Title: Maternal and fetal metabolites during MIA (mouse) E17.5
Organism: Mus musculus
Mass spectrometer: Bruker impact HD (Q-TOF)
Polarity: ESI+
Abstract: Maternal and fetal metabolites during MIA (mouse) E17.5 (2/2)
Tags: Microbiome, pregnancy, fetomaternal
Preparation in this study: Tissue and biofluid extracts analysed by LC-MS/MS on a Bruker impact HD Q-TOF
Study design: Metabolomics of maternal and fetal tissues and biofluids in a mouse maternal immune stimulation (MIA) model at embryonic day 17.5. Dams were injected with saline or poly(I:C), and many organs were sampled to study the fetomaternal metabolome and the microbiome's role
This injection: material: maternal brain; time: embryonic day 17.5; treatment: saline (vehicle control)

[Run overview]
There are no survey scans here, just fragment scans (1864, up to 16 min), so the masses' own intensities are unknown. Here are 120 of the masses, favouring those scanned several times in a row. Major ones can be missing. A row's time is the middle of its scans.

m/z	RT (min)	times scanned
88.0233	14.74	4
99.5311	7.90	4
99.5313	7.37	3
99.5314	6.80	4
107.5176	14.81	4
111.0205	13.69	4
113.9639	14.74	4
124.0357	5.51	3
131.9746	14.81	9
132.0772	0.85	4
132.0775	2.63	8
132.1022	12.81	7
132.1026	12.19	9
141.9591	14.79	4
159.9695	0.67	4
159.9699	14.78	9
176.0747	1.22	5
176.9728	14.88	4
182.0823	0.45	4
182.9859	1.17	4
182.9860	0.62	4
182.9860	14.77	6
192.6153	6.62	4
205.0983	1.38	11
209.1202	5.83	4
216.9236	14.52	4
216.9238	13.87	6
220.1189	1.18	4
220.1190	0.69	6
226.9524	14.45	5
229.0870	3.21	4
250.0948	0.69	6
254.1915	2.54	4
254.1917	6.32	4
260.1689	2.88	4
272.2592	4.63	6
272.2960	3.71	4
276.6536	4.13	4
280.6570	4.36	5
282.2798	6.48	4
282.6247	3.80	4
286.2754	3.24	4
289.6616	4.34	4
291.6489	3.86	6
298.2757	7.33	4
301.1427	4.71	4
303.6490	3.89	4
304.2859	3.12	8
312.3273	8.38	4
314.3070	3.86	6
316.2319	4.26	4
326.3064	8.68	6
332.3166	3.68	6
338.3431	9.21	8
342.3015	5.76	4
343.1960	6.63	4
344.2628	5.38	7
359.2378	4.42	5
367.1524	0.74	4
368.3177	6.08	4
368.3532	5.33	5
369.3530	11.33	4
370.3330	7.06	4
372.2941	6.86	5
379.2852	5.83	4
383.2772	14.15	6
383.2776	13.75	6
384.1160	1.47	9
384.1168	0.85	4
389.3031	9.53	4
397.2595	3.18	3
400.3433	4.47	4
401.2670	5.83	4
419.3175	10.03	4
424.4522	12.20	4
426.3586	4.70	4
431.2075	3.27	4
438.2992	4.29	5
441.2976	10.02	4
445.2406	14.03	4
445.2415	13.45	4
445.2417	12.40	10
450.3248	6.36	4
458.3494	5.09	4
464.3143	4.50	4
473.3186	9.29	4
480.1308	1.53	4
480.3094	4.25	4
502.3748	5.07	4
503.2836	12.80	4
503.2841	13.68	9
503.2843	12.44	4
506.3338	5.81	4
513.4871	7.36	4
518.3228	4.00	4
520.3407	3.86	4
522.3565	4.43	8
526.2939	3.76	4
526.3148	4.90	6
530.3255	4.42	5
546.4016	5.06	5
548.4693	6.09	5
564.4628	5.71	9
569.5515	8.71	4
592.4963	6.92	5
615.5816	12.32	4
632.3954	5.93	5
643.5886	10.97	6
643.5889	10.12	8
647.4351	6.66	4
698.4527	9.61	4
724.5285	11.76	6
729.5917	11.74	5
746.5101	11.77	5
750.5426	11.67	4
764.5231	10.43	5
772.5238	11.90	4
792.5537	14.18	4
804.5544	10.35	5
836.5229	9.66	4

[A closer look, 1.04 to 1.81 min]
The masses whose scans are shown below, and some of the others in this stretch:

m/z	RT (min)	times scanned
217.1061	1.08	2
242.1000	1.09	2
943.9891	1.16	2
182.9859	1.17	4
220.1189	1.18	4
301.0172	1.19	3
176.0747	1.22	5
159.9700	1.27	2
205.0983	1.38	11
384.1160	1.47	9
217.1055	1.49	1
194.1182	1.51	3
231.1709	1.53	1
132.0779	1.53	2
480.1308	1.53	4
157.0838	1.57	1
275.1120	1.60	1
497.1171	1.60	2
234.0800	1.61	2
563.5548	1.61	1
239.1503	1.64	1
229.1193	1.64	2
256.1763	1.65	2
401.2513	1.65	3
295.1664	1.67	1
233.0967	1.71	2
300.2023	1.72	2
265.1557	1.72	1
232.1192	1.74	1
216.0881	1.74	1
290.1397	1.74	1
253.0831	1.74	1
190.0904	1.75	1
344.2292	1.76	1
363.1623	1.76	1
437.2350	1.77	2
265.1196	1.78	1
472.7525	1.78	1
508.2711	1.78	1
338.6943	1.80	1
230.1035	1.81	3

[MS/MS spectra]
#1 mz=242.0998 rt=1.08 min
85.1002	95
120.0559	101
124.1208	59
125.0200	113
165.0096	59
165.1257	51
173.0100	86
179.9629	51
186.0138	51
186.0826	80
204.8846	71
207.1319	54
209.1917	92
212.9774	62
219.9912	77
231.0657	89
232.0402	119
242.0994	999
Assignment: Best ion formula, uncertain: C9H17NNaO5+. This ion alone may not settle the call.

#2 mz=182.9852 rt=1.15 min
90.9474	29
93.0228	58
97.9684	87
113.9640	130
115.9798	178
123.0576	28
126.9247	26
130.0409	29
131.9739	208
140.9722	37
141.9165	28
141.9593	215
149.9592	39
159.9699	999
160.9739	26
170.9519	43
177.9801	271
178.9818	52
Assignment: Reads as inorganic or metal-containing ion.

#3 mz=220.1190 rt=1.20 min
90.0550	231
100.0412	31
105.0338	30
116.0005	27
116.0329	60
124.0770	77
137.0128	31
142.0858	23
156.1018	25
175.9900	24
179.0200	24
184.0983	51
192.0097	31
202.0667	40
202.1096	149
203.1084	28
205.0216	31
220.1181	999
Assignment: Tentatively pantothenic acid, CC(C)(CO)C(O)C(=O)NCCC(=O)O (C9H17NO5, [M+H]+).

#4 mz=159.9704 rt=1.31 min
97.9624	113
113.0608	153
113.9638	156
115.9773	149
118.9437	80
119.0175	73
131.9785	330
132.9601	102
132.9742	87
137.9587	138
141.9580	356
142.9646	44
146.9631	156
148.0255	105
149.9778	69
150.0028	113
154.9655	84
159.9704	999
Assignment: Reads as inorganic or metal-containing ion.

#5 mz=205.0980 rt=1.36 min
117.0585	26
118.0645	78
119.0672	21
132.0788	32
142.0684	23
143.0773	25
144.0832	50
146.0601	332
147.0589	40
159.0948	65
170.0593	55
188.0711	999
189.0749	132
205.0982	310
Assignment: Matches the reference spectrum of Tryptophan. Formula C11H12N2O2, ion [M+H]+, structure c1cccc2c(CC(N)C(=O)O)c[nH]c12. Could also be O=C(O)CNCc1c[nH]c2ccccc12.
Assigned peaks: 118.0645: C8H8N+ (C3H5NO2 lost); 146.0601: C9H8NO+ (C2H5NO lost); 188.0711: C11H10NO2+ (NH3 lost); 205.0982: precursor

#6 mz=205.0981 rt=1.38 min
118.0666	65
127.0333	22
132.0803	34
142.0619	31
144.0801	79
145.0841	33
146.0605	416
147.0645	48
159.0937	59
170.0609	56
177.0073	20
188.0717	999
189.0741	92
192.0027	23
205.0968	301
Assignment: Putatively Tryptophan (C11H12N2O2, [M+H]+): NC(Cc1c[nH]c2ccccc12)C(=O)O The isomer O=C(O)CNCc1c[nH]c2ccccc12 fits about as well. (Indoles and derivatives).
Assigned peaks: 132.0803: C9H10N+ (C2H3NO2 lost); 144.0801: C10H10N+ (CH3NO2 lost); 146.0605: C9H8NO+ (C2H5NO lost); 170.0609: C11H8NO+ (H2O + NH3 lost); 188.0717: C11H10NO2+ (NH3 lost); 205.0968: precursor

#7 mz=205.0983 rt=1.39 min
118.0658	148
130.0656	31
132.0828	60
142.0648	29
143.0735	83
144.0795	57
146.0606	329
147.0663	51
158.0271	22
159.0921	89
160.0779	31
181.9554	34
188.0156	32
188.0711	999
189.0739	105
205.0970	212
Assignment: Putatively Tryptophan (C11H12N2O2, [M+H]+): c1ccc2[nH]cc(CC(N)C(=O)O)c2c1 Could also be O=C(O)CNCc1c[nH]c2ccccc12. Compound class: Organoheterocyclic compounds / Indoles and derivatives.
Assigned peaks: 118.0658: C8H8N+ (C3H5NO2 lost); 130.0656: C9H8N+ (C2H5NO2 lost); 142.0648: C10H8N+ (CH5NO2 lost); 146.0606: C9H8NO+ (C2H5NO lost); 159.0921: C10H11N2+ (CH2O2 lost); 188.0711: C11H10NO2+ (NH3 lost); 205.0970: precursor

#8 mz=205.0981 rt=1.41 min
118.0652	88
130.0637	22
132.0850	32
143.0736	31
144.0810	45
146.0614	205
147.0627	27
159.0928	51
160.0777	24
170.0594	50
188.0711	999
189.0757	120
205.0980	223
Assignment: [M+H]+, C11H12N2O2, NC(Cc1c[nH]c2ccccc12)C(=O)O, Tryptophan [level 2] Could also be O=C(O)CNCc1c[nH]c2ccccc12. Class: Organoheterocyclic compounds > Indoles and derivatives.
Assigned peaks: 118.0652: C8H8N+ (C3H5NO2 lost); 144.0810: C10H10N+ (CH3NO2 lost); 159.0928: C10H11N2+ (CH2O2 lost); 170.0594: C11H8NO+ (H2O + NH3 lost); 188.0711: C11H10NO2+ (NH3 lost); 205.0980: precursor

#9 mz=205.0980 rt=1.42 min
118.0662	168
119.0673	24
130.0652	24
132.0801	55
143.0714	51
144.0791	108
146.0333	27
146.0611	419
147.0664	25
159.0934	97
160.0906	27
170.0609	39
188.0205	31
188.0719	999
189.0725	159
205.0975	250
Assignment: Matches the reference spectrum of Tryptophan. Formula C11H12N2O2, ion [M+H]+, structure NC(Cc1c[nH]c2ccccc12)C(=O)O. Ambiguous: O=C(O)CNCc1c[nH]c2ccccc12 fits too.
Assigned peaks: 118.0662: C8H8N+ (C3H5NO2 lost); 130.0652: C9H8N+ (C2H5NO2 lost); 132.0801: C9H10N+ (C2H3NO2 lost); 146.0611: C9H8NO+ (C2H5NO lost); 170.0609: C11H8NO+ (H2O + NH3 lost); 205.0975: precursor

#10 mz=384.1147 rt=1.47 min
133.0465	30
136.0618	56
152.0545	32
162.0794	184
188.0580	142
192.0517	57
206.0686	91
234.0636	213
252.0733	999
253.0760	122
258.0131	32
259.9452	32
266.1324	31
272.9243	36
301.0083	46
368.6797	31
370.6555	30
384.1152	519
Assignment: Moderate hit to S-N6-succinyladenosine, O=C(O)CC(Nc1ncnc2c1ncn2C1OC(CO)C(O)C1O)C(=O)O; C14H17N5O8 as [M+H]+. The formula is firmer than the structure. Class: Purine nucleosides.
Assigned peaks: 136.0618: C5H6N5+; 162.0794: C9H10N2O+•; 192.0517: C7H6N5O2+ (C7H12O6 lost); 252.0733: C9H10N5O4+ (C5H8O4 lost); 384.1152: precursor

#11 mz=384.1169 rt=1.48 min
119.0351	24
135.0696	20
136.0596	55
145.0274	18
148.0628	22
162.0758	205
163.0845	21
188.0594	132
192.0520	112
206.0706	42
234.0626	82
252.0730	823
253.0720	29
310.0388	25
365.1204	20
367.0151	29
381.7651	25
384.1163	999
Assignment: Level 3: C14H17N5O8 | [M+H]+ | S-N6-succinyladenosine or isomer | C(=O)(O)C(CC(=O)O)Nc1ncnc2c1ncn2C1OC(CO)C(O)C1O.
Assigned peaks: 148.0628: C6H6N5+; 162.0758: C6H12NO4+; 192.0520: C7H6N5O2+ (C7H12O6 lost); 206.0706: C13H8N3+; 234.0626: C9H8N5O3+ (C5H10O5 lost); 252.0730: C9H10N5O4+ (C5H8O4 lost); 384.1163: precursor

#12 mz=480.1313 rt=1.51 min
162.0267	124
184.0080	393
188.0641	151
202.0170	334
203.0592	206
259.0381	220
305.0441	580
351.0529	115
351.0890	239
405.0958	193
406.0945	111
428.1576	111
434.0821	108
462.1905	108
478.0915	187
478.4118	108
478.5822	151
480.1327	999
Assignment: Ion C18H20ClFN9O4+; neutral C18H19ClFN9O4, RDBE 13; structure open.
Assigned peaks: 184.0080: C7H4ClFN3+; 351.0890: C13H13ClFN8O+ (C5H7NO3 lost); 405.0958: C16H16ClN7O4+•; 428.1576: C18H19FN9O3+ (HClO lost); 480.1327: precursor

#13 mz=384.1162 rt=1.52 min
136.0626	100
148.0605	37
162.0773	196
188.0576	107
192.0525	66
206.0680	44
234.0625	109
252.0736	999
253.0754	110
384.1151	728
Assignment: C14H17N5O8, seen as [M+H]+. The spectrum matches S-N6-succinyladenosine, C1(O)C(CO)OC(n2cnc3c(NC(CC(=O)O)C(=O)O)ncnc32)C1O (MSI level 2). Class: Nucleosides, nucleotides, and analogues > Purine nucleosides.
Assigned peaks: 136.0626: C5H6N5+ protonated adenine; 148.0605: C5H10NO4+; 188.0576: C8H6N5O+ (C6H12O7 lost); 192.0525: C7H6N5O2+ (C7H12O6 lost); 206.0680: C8H8N5O2+ (C6H10O6 lost); 234.0625: C9H8N5O3+ (C5H10O5 lost); 252.0736: C9H10N5O4+ (C5H8O4 lost); 384.1151: precursor

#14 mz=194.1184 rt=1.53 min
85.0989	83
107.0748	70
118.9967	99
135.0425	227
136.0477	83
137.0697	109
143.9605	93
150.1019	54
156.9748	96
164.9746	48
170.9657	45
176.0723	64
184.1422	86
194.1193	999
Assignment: Ion formula C11H16NO2+; adduct and structure open. A better scan would help confirm this.

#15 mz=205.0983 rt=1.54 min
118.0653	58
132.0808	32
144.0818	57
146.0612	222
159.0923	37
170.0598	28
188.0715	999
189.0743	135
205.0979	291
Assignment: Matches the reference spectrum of Tryptophan. Formula C11H12N2O2, ion [M+H]+, structure c1(CC(N)C(=O)O)c[nH]c2ccccc12. Could also be O=C(O)CNCc1c[nH]c2ccccc12.
Assigned peaks: 118.0653: C8H8N+ (C3H5NO2 lost); 132.0808: C9H10N+ (C2H3NO2 lost); 144.0818: C10H10N+ (CH3NO2 lost); 146.0612: C9H8NO+ (C2H5NO lost); 159.0923: C10H11N2+ (CH2O2 lost); 170.0598: C11H8NO+ (H2O + NH3 lost); 188.0715: C11H10NO2+ (NH3 lost); 205.0979: precursor

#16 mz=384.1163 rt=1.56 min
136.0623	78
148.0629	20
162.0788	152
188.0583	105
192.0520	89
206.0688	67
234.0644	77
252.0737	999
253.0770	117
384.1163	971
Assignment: Level 2: S-N6-succinyladenosine | C14H17N5O8 | [M+H]+ | C(CC(=O)O)(Nc1ncnc2c1ncn2C1OC(CO)C(O)C1O)C(=O)O. Class: Nucleosides, nucleotides, and analogues > Purine nucleosides.
Assigned peaks: 136.0623: C5H6N5+ protonated adenine; 148.0629: C6H6N5+; 162.0788: C9H10N2O+•; 188.0583: C10H8N2O2+•; 192.0520: C7H6N5O2+ (C7H12O6 lost); 252.0737: C9H10N5O4+ (C5H8O4 lost); 384.1163: precursor

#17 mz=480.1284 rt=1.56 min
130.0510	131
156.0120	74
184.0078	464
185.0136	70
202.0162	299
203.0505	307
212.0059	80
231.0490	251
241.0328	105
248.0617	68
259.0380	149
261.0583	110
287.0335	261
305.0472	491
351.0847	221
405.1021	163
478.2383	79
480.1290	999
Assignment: Mass differences fit C5H7NO3 to 351.0847.

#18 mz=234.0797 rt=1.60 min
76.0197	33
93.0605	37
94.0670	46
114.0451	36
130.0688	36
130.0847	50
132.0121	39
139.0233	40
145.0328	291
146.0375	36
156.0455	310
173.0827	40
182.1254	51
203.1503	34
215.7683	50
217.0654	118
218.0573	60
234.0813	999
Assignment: Mass differences fit C2H8NO4P to 93.0605.

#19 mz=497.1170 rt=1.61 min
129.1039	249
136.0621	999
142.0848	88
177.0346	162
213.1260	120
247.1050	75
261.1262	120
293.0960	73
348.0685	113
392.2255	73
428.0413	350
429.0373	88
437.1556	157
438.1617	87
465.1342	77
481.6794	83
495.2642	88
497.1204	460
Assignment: Best ion formula, uncertain: C18H22N6O9P+. A better scan would help confirm this.
Ranked candidates for C18H21N6O9P [M+H]+: 25% 2-Amino-3-hydroxy-4-methylbenzoyl-AMP, Cc1ccc(C(=O)OP(=O)(O)OCC2OC(n3cnc4c(N)ncnc43)C(O)C2O)c(N)c1O; 3% Cc1ncc(COP(=O)(O)OC2C(CO)OC(n3cnc4c(N)ncnc43)C2O)c(C=O)c1O; 72% not listed
Assigned peaks: 136.0621: C5H6N5+; 497.1204: precursor

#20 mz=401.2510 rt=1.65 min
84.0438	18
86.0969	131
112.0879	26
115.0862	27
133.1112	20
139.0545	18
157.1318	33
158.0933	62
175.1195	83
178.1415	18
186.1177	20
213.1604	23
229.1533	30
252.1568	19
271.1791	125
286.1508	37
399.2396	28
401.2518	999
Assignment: Fragments with one fitting formula: 115.0862 C5H11N2O+, 86.0969 C5H12N+, 84.0438 C4H6NO+.

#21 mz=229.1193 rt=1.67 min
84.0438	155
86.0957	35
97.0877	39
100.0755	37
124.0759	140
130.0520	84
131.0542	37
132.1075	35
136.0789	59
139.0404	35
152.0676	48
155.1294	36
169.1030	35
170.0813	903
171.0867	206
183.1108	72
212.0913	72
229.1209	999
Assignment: Ranked ion formulas (unconfirmed): C10H17N2O4+, score 0.94. Top candidate: [M+H]+ of C10H16N2O4. If C10H17N2O4+: fragment formulas: 212.0913 C10H14NO4+, 170.0813 C8H12NO3+, 124.0759 C7H10NO+, 100.0755 C5H10NO+, 84.0438 C4H6NO+.

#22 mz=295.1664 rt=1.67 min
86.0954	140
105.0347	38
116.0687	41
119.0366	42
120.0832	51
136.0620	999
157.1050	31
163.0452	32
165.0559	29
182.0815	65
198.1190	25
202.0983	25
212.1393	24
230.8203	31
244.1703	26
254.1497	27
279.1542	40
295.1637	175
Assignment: Ion formula C15H23N2O4+; adduct and structure open. A better scan would help confirm this.

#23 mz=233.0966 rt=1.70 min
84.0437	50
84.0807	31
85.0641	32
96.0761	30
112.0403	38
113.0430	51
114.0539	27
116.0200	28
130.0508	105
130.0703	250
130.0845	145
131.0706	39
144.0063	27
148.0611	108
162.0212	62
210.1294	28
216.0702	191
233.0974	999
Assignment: Mass differences fit NH3 to 216.0702. Fragments with one fitting formula: 131.0706 C6H11O3+, 130.0508 C5H8NO3+, 112.0403 C5H6NO2+, 84.0807 C5H10N+.

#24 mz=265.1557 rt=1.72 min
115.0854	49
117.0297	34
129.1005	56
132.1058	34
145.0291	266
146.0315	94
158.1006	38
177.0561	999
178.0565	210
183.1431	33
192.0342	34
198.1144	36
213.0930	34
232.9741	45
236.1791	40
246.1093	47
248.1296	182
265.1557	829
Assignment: Ion formula C14H21N2O3+; adduct and structure open. A better scan would help confirm this.

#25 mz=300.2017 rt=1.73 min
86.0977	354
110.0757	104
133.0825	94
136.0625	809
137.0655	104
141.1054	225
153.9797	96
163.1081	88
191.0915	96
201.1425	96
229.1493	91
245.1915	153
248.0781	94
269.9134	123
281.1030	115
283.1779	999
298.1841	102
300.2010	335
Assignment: Fragments with one fitting formula: 163.1081 C6H15N2O3+.

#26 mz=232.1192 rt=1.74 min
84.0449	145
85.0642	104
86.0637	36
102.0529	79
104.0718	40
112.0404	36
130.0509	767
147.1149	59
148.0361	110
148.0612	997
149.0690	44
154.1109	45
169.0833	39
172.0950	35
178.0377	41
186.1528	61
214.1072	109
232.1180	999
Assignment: Ion C10H18NO5+, likely [M+H]+ of C10H17NO5; structure open. Likely class: Carboxylic acids and derivatives.
Ranked candidates for C10H17NO5 [M+H]+: 19% 2-(2-methylbutanoylamino)pentanedioic acid, CCC(C)C(=O)NC(CCC(=O)O)C(=O)O; 17% CC(C)CC(=O)NC(CCC(=O)O)C(=O)O; 9% Glu-C5:0, CCCCC(=O)NC(CCC(=O)O)C(=O)O (in silico); 55% not listed
Assigned peaks: 84.0449: C4H6NO+ (C6H12O4 lost); 85.0642: C5H9O+ (C5H9NO4 lost); 130.0509: C5H8NO3+ (C5H10O2 lost); 148.0612: C5H10NO4+ (C5H8O lost); 214.1072: C10H16NO4+ (H2O lost); 232.1180: precursor

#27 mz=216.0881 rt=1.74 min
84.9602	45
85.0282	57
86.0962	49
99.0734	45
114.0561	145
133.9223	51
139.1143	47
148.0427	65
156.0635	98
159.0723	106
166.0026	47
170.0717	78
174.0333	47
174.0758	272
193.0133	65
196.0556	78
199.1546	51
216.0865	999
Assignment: Best ion formula, uncertain: C9H14NO5+. A better scan would help confirm this.

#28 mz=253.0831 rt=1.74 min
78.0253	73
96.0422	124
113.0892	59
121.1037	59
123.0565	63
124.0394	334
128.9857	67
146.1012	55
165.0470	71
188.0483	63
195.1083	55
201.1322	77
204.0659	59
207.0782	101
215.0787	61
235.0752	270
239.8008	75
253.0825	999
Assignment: Mass differences fit CH2O2 to 207.0782, C5H7NO3 to 124.0394.

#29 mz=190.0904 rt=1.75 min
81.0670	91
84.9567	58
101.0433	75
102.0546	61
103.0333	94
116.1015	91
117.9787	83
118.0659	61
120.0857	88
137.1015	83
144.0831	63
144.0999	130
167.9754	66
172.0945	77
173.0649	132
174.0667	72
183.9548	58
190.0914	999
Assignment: Ion formula C8H16NO2S+; adduct and structure open. A better scan would help confirm this.

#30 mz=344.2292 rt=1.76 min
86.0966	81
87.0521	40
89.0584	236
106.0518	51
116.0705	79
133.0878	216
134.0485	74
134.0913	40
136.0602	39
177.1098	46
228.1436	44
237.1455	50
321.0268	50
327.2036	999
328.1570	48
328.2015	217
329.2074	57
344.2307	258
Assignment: Best ion formula, uncertain: C14H34NO8+. The call may need more than this one scan.

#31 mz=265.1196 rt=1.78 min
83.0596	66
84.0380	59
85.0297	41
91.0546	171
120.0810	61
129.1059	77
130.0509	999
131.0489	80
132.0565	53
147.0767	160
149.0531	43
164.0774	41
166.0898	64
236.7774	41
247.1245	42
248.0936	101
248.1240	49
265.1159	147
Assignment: Tentatively Phenylacetylglutamine, NC(=O)CCC(NC(=O)Cc1ccccc1)C(=O)O (C13H16N2O4, [M+H]+). Likely class: Carboxylic acids and derivatives.
Ranked candidates for C13H16N2O4 [M+H]+: 56% Phenylacetylglutamine, NC(=O)CCC(NC(=O)Cc1ccccc1)C(=O)O; 44% not listed
Assigned peaks: 83.0596: C4H7N2+ (C9H10O4 lost); 91.0546: C7H7+ (C6H10N2O4 lost); 120.0810: C8H10N+ (C5H7NO4 lost); 130.0509: C5H8NO3+ (C8H9NO lost); 131.0489: C9H7O+ (C4H10N2O3 lost); 147.0767: C5H11N2O3+ (C8H6O lost); 265.1159: precursor

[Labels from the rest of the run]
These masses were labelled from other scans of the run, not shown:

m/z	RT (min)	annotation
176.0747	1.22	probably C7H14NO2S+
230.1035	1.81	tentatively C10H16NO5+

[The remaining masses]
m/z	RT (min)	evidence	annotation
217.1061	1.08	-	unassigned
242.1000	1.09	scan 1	tentatively C9H17NNaO5+
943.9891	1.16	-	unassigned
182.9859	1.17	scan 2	probably an inorganic or metal-containing ion
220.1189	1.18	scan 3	tentatively pantothenic acid, C9H17NO5 [M+H]+
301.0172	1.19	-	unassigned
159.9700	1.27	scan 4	probably an inorganic or metal-containing ion
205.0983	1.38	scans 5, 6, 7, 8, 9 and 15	putatively Tryptophan or an isomer, C11H12N2O2 [M+H]+
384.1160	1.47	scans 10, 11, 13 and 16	putatively S-N6-succinyladenosine, C14H17N5O8 [M+H]+
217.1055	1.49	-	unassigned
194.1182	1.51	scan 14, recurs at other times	probably C11H16NO2+ (perhaps background, or a peak's tail)
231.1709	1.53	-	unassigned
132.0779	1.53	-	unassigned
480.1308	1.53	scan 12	C18H20ClFN9O4+
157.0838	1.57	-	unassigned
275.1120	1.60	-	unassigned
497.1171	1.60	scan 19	tentatively C18H22N6O9P+
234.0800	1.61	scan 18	unassigned
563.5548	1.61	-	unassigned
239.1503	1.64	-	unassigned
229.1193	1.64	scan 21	unassigned
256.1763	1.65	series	likely a PEG-type polymer or detergent, one of a series 44.026 Da apart in neutral mass
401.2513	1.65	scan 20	unassigned
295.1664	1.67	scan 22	probably C15H23N2O4+
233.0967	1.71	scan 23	unassigned
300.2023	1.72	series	likely a PEG-type polymer or detergent, one of a series 44.026 Da apart in neutral mass
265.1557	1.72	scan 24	probably C14H21N2O3+
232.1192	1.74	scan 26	probably C10H17NO5 [M+H]+
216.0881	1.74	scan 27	tentatively C9H14NO5+
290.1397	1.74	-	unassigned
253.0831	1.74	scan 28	unassigned
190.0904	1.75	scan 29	probably C8H16NO2S+
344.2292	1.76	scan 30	tentatively C14H34NO8+, in a PEG-type series, so probably a contaminant
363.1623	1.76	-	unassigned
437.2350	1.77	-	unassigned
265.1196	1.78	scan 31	tentatively Phenylacetylglutamine, C13H16N2O4 [M+H]+
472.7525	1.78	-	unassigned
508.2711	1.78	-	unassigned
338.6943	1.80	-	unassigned